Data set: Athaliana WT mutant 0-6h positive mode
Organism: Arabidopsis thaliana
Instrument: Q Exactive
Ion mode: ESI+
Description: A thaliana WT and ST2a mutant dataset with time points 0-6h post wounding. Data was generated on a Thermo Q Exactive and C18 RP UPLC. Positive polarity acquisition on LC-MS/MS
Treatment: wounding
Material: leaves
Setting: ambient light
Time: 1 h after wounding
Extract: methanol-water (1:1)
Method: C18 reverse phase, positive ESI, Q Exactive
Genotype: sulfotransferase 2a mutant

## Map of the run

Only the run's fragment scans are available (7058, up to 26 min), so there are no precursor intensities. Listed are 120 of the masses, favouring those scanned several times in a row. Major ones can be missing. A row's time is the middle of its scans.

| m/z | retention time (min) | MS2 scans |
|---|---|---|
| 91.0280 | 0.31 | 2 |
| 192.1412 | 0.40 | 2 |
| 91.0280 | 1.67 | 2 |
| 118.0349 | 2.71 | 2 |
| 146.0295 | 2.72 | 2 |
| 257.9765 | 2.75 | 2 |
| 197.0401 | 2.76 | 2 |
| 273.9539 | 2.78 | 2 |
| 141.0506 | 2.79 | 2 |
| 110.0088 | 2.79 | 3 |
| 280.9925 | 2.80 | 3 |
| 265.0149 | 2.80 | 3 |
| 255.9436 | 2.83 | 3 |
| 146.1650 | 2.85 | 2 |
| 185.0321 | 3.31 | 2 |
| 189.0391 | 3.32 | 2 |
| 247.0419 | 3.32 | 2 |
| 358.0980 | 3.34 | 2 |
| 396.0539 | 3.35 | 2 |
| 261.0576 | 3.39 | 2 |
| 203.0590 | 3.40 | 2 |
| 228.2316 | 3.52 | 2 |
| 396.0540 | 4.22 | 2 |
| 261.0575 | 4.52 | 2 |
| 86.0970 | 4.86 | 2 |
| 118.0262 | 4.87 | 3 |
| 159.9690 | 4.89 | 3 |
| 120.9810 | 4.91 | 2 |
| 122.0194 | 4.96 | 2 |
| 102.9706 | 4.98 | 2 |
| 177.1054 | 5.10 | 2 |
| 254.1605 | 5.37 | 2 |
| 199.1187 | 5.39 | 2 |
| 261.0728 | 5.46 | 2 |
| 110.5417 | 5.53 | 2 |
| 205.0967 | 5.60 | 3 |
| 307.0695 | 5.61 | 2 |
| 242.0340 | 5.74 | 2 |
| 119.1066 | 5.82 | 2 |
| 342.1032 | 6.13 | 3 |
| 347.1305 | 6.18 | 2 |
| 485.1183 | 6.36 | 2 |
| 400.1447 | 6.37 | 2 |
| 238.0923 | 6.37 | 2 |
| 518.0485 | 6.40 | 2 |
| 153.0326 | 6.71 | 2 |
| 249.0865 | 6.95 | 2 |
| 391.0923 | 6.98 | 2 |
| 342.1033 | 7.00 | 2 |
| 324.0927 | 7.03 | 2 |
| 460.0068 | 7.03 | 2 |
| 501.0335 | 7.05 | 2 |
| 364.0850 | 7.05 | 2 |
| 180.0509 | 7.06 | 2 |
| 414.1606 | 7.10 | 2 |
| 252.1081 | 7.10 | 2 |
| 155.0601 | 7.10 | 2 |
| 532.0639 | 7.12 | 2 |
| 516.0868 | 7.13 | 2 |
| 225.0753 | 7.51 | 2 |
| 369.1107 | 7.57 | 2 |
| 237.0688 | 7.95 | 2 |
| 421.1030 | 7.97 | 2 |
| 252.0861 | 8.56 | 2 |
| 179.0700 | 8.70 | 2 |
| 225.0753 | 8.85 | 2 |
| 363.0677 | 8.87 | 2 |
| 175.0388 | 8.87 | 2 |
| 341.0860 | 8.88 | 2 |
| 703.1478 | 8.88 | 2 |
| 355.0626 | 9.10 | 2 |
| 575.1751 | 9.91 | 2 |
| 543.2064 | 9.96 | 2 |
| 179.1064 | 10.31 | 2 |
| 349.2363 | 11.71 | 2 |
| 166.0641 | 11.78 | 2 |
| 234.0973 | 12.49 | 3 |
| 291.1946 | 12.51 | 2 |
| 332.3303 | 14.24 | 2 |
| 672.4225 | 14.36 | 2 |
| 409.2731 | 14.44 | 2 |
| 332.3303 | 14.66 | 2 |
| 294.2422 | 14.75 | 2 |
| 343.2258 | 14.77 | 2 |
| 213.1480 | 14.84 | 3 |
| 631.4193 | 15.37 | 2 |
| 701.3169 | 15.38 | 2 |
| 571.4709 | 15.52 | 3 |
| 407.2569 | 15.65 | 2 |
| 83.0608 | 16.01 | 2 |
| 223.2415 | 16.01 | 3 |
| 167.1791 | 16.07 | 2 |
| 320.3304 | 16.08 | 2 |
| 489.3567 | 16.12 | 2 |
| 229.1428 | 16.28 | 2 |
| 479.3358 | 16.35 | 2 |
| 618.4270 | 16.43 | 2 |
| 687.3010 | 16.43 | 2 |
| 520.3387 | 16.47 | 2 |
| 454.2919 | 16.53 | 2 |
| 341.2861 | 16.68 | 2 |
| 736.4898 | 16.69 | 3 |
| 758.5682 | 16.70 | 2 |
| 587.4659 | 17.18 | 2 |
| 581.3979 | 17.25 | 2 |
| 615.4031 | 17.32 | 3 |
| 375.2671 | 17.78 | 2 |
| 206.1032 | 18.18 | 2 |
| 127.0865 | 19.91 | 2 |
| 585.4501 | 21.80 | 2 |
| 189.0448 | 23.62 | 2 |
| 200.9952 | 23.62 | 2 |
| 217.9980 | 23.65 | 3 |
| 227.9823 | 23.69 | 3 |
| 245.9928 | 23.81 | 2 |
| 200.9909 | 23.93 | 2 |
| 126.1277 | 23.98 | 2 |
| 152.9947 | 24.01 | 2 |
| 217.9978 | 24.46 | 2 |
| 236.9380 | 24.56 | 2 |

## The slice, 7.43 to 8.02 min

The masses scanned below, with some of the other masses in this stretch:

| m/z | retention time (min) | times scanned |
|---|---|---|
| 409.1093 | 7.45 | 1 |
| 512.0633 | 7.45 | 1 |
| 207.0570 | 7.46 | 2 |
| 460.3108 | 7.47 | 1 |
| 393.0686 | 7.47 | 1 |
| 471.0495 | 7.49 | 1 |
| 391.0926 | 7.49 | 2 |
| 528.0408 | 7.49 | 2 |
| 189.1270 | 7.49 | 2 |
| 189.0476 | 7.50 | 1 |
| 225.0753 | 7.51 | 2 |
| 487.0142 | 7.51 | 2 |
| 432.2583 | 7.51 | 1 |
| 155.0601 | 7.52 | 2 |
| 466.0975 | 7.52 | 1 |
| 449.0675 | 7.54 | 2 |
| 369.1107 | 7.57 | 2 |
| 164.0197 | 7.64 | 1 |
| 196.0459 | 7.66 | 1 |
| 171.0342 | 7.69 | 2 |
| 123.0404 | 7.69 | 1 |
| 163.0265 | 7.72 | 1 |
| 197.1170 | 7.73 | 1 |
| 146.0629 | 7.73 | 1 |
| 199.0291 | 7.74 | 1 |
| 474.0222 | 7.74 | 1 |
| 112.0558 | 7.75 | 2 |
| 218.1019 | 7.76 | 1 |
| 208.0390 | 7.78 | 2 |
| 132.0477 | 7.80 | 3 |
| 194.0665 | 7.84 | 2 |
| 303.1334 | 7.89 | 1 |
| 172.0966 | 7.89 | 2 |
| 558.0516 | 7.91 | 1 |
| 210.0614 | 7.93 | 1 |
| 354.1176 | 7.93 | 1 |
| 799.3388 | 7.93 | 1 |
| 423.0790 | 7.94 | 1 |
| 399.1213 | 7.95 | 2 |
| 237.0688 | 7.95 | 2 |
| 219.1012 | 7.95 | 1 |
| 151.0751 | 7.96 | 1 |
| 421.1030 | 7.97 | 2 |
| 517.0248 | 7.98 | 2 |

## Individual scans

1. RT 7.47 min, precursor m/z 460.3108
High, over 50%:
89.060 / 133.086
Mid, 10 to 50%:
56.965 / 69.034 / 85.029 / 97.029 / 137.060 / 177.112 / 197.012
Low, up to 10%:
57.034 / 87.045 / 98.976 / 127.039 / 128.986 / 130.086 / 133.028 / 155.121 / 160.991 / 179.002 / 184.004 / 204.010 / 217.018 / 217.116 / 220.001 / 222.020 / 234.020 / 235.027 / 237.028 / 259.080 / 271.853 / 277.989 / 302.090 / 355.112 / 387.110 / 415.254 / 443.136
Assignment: C20H46NO10+; most likely C20H42O10 as [M+NH4]+. No structure assigned. Confidence 0.80. Likely class: Organooxygen compounds. A better scan would help confirm this.
Structure candidates for C20H42O10 [M+NH4]+, most likely first:
  OCCOCCOCCOCCOCCCCOCCOCCOCCOCCO (0.39)
  PEG-10EO, CCOCCOCCOCCOCCOCCOCCOCCOCCOCCO (0.06)
  other (0.55)

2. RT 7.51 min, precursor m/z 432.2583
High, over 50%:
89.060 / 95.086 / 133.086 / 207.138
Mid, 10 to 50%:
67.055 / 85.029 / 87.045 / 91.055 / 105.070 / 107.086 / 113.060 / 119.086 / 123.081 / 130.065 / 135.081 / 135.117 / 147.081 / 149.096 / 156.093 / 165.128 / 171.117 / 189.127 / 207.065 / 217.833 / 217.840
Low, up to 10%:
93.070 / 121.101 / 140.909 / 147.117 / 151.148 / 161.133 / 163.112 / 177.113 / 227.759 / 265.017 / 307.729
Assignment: C21H38NO8+; most likely C21H34O8 as [M+NH4]+. No structure assigned. Confidence 0.73.

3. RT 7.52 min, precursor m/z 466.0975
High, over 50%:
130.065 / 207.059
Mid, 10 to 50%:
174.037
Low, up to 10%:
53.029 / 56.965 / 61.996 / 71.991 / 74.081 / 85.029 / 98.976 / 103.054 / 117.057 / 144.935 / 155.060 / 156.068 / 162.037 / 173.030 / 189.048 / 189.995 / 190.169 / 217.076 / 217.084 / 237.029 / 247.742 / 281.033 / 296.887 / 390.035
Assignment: Low-mass fragments fit 130.065 C9H8N+, 85.029 C4H5O2+.

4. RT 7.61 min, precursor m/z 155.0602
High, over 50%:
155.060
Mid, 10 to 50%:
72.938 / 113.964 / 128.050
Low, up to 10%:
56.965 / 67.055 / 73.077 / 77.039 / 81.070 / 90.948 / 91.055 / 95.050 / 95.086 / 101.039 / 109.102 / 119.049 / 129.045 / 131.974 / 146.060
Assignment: Losses from the precursor: HCN to 128.050. Best ion formula, uncertain: C10H7N2+. Possibly formed in the source.

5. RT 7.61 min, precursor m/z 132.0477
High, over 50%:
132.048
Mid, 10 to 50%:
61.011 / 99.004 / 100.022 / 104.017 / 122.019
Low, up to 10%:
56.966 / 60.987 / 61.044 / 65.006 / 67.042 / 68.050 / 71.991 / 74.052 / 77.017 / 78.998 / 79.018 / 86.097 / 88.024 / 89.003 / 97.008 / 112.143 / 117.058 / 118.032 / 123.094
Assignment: Losses from the precursor: C2H4 to 104.017, CH4O to 100.022. Best ion formula, uncertain: C5H10NOS+. Confidence 0.51.

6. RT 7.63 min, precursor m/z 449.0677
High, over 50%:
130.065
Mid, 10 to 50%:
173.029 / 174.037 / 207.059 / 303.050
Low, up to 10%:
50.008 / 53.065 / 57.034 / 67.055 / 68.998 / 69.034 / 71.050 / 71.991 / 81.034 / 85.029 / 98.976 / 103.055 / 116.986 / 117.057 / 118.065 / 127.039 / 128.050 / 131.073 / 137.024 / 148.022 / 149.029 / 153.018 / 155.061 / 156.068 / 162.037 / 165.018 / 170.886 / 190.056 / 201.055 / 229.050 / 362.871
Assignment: Tentative: Indolylmethyl glucosinolate (C16H20N2O9S2, [M+H]+), O=S(=O)(O)ON=C(Cc1c[nH]c2ccccc12)SC1OC(CO)C(O)C(O)C1O, or a close isomer. (Organooxygen compounds)

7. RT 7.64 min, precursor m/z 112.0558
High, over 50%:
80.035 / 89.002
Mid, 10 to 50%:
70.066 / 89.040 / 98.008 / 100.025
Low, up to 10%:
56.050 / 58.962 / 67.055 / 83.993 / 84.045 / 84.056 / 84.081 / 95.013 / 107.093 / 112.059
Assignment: Unassigned.

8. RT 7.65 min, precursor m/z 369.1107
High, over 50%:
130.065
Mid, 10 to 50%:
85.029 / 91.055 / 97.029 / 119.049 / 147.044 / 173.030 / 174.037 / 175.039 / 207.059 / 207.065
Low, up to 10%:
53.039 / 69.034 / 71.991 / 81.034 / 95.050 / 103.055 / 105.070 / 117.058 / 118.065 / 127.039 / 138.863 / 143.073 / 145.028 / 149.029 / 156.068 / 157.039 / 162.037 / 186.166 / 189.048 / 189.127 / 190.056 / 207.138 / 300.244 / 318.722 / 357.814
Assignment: Losses from the precursor: C6H10O5 to 207.059. [M+H]+ of C16H20N2O6S, probably 3-Indolylmethyldesulfoglucosinolate, OCC1OC(SC(Cc2c[nH]c3ccccc23)=NO)C(O)C(O)C1O. Confidence 0.72.
Structure candidates for C16H20N2O6S [M+H]+, most likely first:
  3-Indolylmethyldesulfoglucosinolate, OCC1OC(SC(Cc2c[nH]c3ccccc23)=NO)C(O)C(O)C1O (0.72)
  other (0.28)

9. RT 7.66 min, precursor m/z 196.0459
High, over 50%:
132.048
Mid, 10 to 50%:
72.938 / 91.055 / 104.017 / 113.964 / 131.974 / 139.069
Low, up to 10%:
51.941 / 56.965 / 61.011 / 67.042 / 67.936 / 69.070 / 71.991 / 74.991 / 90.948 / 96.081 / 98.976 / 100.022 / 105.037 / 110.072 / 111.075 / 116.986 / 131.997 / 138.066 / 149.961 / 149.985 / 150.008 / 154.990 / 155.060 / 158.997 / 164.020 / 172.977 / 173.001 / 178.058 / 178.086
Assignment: Assigned product ions: 132.048 C5H10NOS+, 104.017 C3H6NOS+, 100.022 C4H6NS+. C6H14NO2S2+; most likely C6H13NO2S2 as [M+H]+. No structure assigned. Confidence 0.79.

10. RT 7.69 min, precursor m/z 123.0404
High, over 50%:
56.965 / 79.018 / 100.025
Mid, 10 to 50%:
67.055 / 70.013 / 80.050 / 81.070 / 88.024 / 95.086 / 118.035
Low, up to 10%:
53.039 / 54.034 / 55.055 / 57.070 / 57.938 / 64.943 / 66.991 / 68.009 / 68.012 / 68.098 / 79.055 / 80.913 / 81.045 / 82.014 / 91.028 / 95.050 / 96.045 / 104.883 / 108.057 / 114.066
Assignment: Low-mass fragments fit 67.055 C5H7+, 54.034 C3H4N+.

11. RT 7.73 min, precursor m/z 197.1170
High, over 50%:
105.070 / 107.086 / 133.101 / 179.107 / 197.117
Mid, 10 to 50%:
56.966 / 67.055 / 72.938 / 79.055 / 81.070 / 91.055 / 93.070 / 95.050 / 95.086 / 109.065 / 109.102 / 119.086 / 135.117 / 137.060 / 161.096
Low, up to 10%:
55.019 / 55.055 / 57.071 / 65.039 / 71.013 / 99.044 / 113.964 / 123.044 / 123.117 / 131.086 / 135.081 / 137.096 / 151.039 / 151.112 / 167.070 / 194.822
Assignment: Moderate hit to Loliolide, CC1(C)CC(O)CC2(C)OC(=O)C=C12; C11H16O3 as [M+H]+. The formula is firmer than the structure. Class: Organoheterocyclic compounds > Benzofurans.

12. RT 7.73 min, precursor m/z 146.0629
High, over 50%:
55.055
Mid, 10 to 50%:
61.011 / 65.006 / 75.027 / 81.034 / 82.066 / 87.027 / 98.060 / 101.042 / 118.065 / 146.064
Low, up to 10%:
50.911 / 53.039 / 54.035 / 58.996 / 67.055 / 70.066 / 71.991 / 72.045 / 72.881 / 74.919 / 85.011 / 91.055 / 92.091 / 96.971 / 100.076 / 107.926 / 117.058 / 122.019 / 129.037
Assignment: Peaks explained: 82.066 C5H8N+, 61.011 C2H5S+, 55.055 C4H7+. Ion formula C6H12NOS+; adduct and structure open. Confidence 1.00. Likely class: Sulfoxides.

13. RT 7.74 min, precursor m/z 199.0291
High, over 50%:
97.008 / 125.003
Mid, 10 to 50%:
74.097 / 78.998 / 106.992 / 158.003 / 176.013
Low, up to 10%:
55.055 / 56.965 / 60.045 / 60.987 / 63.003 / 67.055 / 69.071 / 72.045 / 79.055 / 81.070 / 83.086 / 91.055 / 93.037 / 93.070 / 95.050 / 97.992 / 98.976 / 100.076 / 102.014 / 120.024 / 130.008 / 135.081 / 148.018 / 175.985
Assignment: Low-mass fragments fit 72.045 C3H6NO+.

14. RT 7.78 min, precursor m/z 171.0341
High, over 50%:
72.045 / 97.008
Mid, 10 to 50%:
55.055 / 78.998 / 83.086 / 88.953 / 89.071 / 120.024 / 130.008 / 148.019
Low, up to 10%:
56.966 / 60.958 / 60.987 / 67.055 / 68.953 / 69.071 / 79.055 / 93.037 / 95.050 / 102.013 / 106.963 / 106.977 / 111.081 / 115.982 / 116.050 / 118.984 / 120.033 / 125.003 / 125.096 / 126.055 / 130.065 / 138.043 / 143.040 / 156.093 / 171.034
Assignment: Low-mass fragments fit 55.055 C4H7+.

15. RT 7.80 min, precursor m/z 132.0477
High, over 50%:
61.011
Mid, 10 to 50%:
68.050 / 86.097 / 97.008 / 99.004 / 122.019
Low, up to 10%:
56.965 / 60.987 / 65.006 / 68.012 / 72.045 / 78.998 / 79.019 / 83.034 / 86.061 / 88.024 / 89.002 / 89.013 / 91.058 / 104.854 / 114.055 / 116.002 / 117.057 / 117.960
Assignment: Best ion formula, uncertain: C5H10NOS+.

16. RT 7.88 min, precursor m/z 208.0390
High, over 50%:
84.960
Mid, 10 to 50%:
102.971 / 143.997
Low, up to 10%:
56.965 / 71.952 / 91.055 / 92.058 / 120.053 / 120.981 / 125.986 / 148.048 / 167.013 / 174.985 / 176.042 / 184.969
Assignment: Reads as inorganic or metal-containing ion. Confidence 0.80.

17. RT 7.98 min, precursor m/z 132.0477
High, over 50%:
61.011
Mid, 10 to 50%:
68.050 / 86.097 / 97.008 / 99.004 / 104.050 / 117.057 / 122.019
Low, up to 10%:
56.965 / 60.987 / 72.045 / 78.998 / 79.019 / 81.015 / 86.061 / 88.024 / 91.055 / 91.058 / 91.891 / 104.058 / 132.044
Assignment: Best ion formula, uncertain: C5H10NOS+. Another ion of the same compound would help confirm this.

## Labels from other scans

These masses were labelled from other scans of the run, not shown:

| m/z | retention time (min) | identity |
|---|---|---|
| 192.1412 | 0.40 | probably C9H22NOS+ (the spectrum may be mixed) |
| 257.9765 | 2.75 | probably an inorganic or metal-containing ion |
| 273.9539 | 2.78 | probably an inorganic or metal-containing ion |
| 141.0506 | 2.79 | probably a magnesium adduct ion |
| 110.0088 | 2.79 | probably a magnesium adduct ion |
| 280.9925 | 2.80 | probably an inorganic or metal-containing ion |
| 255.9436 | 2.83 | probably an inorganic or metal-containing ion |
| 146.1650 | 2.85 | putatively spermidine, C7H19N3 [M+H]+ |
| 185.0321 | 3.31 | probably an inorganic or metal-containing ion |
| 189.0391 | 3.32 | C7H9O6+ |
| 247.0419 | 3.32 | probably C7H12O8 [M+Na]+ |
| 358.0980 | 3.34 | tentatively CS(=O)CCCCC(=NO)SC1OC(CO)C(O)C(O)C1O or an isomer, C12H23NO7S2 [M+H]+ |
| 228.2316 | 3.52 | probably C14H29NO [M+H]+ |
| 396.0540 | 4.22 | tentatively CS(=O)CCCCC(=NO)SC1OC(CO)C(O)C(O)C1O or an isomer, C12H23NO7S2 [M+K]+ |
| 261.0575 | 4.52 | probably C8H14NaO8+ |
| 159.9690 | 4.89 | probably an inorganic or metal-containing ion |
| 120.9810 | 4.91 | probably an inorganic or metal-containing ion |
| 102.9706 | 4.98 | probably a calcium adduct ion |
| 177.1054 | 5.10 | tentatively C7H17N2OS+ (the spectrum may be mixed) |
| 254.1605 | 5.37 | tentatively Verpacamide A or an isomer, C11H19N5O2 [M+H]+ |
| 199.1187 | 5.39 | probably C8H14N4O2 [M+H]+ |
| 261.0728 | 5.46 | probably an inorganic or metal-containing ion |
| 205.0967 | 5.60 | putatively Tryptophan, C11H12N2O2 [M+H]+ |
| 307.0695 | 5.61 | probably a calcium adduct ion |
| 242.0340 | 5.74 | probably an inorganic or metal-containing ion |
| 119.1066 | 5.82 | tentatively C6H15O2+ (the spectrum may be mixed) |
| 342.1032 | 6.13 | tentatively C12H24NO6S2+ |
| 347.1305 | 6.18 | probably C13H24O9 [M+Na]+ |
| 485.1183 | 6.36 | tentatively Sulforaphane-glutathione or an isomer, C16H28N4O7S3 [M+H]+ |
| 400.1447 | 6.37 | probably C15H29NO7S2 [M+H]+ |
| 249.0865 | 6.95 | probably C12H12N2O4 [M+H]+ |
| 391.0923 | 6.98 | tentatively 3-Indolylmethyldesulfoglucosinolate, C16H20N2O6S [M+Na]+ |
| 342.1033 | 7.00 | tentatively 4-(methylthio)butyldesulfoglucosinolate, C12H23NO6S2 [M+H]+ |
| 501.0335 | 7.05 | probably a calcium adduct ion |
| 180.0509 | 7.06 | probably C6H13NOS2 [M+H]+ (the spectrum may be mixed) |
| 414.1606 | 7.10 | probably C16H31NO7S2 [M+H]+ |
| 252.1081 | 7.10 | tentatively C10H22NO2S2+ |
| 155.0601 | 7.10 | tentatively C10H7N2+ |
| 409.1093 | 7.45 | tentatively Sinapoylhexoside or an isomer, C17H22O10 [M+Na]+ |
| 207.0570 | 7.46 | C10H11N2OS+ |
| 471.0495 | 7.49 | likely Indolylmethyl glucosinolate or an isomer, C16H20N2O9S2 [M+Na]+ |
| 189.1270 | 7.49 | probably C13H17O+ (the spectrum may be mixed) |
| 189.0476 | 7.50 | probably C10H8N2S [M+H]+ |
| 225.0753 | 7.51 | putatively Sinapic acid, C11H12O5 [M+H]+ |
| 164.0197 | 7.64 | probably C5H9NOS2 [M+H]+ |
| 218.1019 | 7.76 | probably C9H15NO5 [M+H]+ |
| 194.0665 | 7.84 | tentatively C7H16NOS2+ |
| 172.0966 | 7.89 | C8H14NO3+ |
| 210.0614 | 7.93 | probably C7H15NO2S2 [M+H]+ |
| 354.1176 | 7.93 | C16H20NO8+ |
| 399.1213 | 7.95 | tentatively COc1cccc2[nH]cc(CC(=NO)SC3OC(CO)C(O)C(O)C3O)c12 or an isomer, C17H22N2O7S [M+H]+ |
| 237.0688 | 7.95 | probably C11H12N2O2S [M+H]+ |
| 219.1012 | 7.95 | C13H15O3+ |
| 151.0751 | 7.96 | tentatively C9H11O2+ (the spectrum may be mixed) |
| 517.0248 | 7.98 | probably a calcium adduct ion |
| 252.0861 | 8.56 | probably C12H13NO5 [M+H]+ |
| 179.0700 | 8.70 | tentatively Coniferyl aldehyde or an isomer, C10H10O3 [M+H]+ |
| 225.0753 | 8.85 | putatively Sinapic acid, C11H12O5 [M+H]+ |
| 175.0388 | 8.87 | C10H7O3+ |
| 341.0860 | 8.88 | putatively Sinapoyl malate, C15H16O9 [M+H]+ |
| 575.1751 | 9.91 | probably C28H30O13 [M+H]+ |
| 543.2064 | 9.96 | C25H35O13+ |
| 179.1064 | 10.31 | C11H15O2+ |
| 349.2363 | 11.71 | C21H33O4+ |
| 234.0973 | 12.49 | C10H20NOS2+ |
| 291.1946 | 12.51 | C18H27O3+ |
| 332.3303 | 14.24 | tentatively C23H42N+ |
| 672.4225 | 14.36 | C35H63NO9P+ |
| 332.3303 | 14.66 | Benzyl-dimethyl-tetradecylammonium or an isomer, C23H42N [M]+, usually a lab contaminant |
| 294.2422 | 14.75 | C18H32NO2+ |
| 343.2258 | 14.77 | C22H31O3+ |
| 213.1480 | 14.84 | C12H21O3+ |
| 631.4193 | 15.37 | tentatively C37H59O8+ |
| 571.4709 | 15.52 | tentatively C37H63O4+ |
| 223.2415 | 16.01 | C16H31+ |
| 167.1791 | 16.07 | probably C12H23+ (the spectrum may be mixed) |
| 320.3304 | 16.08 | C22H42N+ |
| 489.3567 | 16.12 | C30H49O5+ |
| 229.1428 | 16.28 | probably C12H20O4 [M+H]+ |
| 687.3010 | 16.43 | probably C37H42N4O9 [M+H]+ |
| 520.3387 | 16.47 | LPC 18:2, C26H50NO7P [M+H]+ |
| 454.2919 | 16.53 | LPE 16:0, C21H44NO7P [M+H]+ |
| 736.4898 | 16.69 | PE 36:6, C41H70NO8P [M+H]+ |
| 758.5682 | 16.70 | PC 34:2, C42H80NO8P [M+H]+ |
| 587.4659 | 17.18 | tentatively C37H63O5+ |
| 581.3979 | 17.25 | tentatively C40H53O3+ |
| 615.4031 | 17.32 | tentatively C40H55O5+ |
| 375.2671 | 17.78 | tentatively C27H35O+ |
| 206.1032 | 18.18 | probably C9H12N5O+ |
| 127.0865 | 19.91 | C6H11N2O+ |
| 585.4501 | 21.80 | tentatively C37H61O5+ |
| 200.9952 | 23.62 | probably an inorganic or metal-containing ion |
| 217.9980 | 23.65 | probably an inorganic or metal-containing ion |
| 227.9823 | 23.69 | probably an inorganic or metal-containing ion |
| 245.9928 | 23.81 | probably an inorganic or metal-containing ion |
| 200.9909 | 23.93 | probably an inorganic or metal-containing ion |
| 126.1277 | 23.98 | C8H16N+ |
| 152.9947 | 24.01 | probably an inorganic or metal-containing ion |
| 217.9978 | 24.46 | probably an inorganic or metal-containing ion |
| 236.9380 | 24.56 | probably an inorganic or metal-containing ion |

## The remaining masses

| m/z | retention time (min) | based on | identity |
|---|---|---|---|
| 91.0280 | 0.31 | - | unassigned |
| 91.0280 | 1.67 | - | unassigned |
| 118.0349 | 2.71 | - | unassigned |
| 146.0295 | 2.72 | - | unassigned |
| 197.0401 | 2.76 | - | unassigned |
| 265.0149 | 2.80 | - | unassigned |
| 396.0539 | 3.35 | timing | probably [M+K]+ of the molecule that gives 358.0980 (tentatively CS(=O)CCCCC(=NO)SC1OC(CO)C(O)C(O)C1O or an isomer) |
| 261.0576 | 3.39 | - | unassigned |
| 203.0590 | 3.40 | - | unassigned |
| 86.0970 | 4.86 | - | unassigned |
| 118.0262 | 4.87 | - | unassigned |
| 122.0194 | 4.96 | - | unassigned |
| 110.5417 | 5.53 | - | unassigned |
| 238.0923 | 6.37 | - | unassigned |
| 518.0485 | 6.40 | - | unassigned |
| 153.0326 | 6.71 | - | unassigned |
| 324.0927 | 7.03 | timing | probably [M+H-H2O]+ of the molecule that gives 342.1033 (tentatively 4-(methylthio)butyldesulfoglucosinolate) |
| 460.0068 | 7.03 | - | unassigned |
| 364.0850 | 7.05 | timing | probably [M+Na]+ of the molecule that gives 342.1033 (tentatively 4-(methylthio)butyldesulfoglucosinolate) |
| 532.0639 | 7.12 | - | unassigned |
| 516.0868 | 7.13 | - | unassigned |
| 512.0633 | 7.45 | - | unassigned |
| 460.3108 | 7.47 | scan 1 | probably C20H42O10 [M+NH4]+ |
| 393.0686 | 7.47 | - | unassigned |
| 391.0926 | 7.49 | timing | probably [M+Na]+ of the molecule that gives 369.1107 (likely 3-Indolylmethyldesulfoglucosinolate) |
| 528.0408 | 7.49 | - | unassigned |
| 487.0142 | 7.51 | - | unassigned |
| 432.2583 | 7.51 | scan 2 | probably C21H34O8 [M+NH4]+ |
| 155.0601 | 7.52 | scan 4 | tentatively C10H7N2+ |
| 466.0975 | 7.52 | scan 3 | unassigned |
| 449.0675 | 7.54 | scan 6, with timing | probably [M+H]+ of the molecule that gives 471.0495 (likely Indolylmethyl glucosinolate or an isomer) |
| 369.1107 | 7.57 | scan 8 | likely 3-Indolylmethyldesulfoglucosinolate, C16H20N2O6S [M+H]+ |
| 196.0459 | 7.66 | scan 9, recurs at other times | probably C6H13NO2S2 [M+H]+ (perhaps background, or a peak's tail) |
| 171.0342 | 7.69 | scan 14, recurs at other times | unassigned (perhaps background, or a peak's tail) |
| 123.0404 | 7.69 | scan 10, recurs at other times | unassigned (perhaps background, or a peak's tail) |
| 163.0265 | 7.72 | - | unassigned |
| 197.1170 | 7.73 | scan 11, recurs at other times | tentatively Loliolide or an isomer, C11H16O3 [M+H]+ (perhaps background, or a peak's tail) |
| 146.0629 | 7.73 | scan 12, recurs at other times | C6H12NOS+ (perhaps background, or a peak's tail) |
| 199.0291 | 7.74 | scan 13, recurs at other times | unassigned (perhaps background, or a peak's tail) |
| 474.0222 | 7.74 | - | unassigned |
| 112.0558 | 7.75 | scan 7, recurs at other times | unassigned (perhaps background, or a peak's tail) |
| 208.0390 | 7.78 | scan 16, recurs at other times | probably an inorganic or metal-containing ion (perhaps background, or a peak's tail) |
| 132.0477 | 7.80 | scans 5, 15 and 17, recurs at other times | tentatively C5H10NOS+ (perhaps background, or a peak's tail) |
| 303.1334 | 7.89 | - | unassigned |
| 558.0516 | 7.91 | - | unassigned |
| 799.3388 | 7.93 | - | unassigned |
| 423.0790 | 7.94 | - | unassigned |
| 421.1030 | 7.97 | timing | probably [M+Na]+ of the molecule that gives 399.1213 (C17H22N2O7S) |
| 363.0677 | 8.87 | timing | probably [M+Na]+ of the molecule that gives 341.0860 (putatively Sinapoyl malate) |
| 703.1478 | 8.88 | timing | probably [2M+Na]+ of the molecule that gives 341.0860 (putatively Sinapoyl malate) |
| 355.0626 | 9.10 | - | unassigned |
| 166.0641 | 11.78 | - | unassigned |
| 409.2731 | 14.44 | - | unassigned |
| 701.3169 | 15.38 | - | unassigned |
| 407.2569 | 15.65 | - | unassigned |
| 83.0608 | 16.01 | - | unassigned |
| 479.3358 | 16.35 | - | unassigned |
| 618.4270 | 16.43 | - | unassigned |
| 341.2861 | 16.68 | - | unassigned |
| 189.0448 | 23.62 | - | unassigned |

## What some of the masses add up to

- At 3.34 min, 2 masses probably come from one molecule, tentatively CS(=O)CCCCC(=NO)SC1OC(CO)C(O)C(O)C1O or an isomer (C12H23NO7S2): 358.0980 [M+H]+ and 396.0539 [M+K]+.
- At 7.00 min, 3 masses probably come from one molecule, tentatively 4-(methylthio)butyldesulfoglucosinolate (C12H23NO6S2): 342.1033 [M+H]+, 364.0850 [M+Na]+ and 324.0927 [M+H-H2O]+.
- At 7.49 min, 2 masses probably come from one molecule, likely Indolylmethyl glucosinolate or an isomer (C16H20N2O9S2): 471.0495 [M+Na]+ and 449.0675 [M+H]+.
- At 7.57 min, 2 masses probably come from one molecule, likely 3-Indolylmethyldesulfoglucosinolate (C16H20N2O6S): 369.1107 [M+H]+ and 391.0926 [M+Na]+.
- At 7.95 min, 2 masses probably come from one molecule, tentatively COc1cccc2[nH]cc(CC(=NO)SC3OC(CO)C(O)C(O)C3O)c12 or an isomer (C17H22N2O7S): 399.1213 [M+H]+ and 421.1030 [M+Na]+.
- At 8.88 min, 3 masses probably come from one molecule, putatively Sinapoyl malate (C15H16O9): 341.0860 [M+H]+, 363.0677 [M+Na]+ and 703.1478 [2M+Na]+.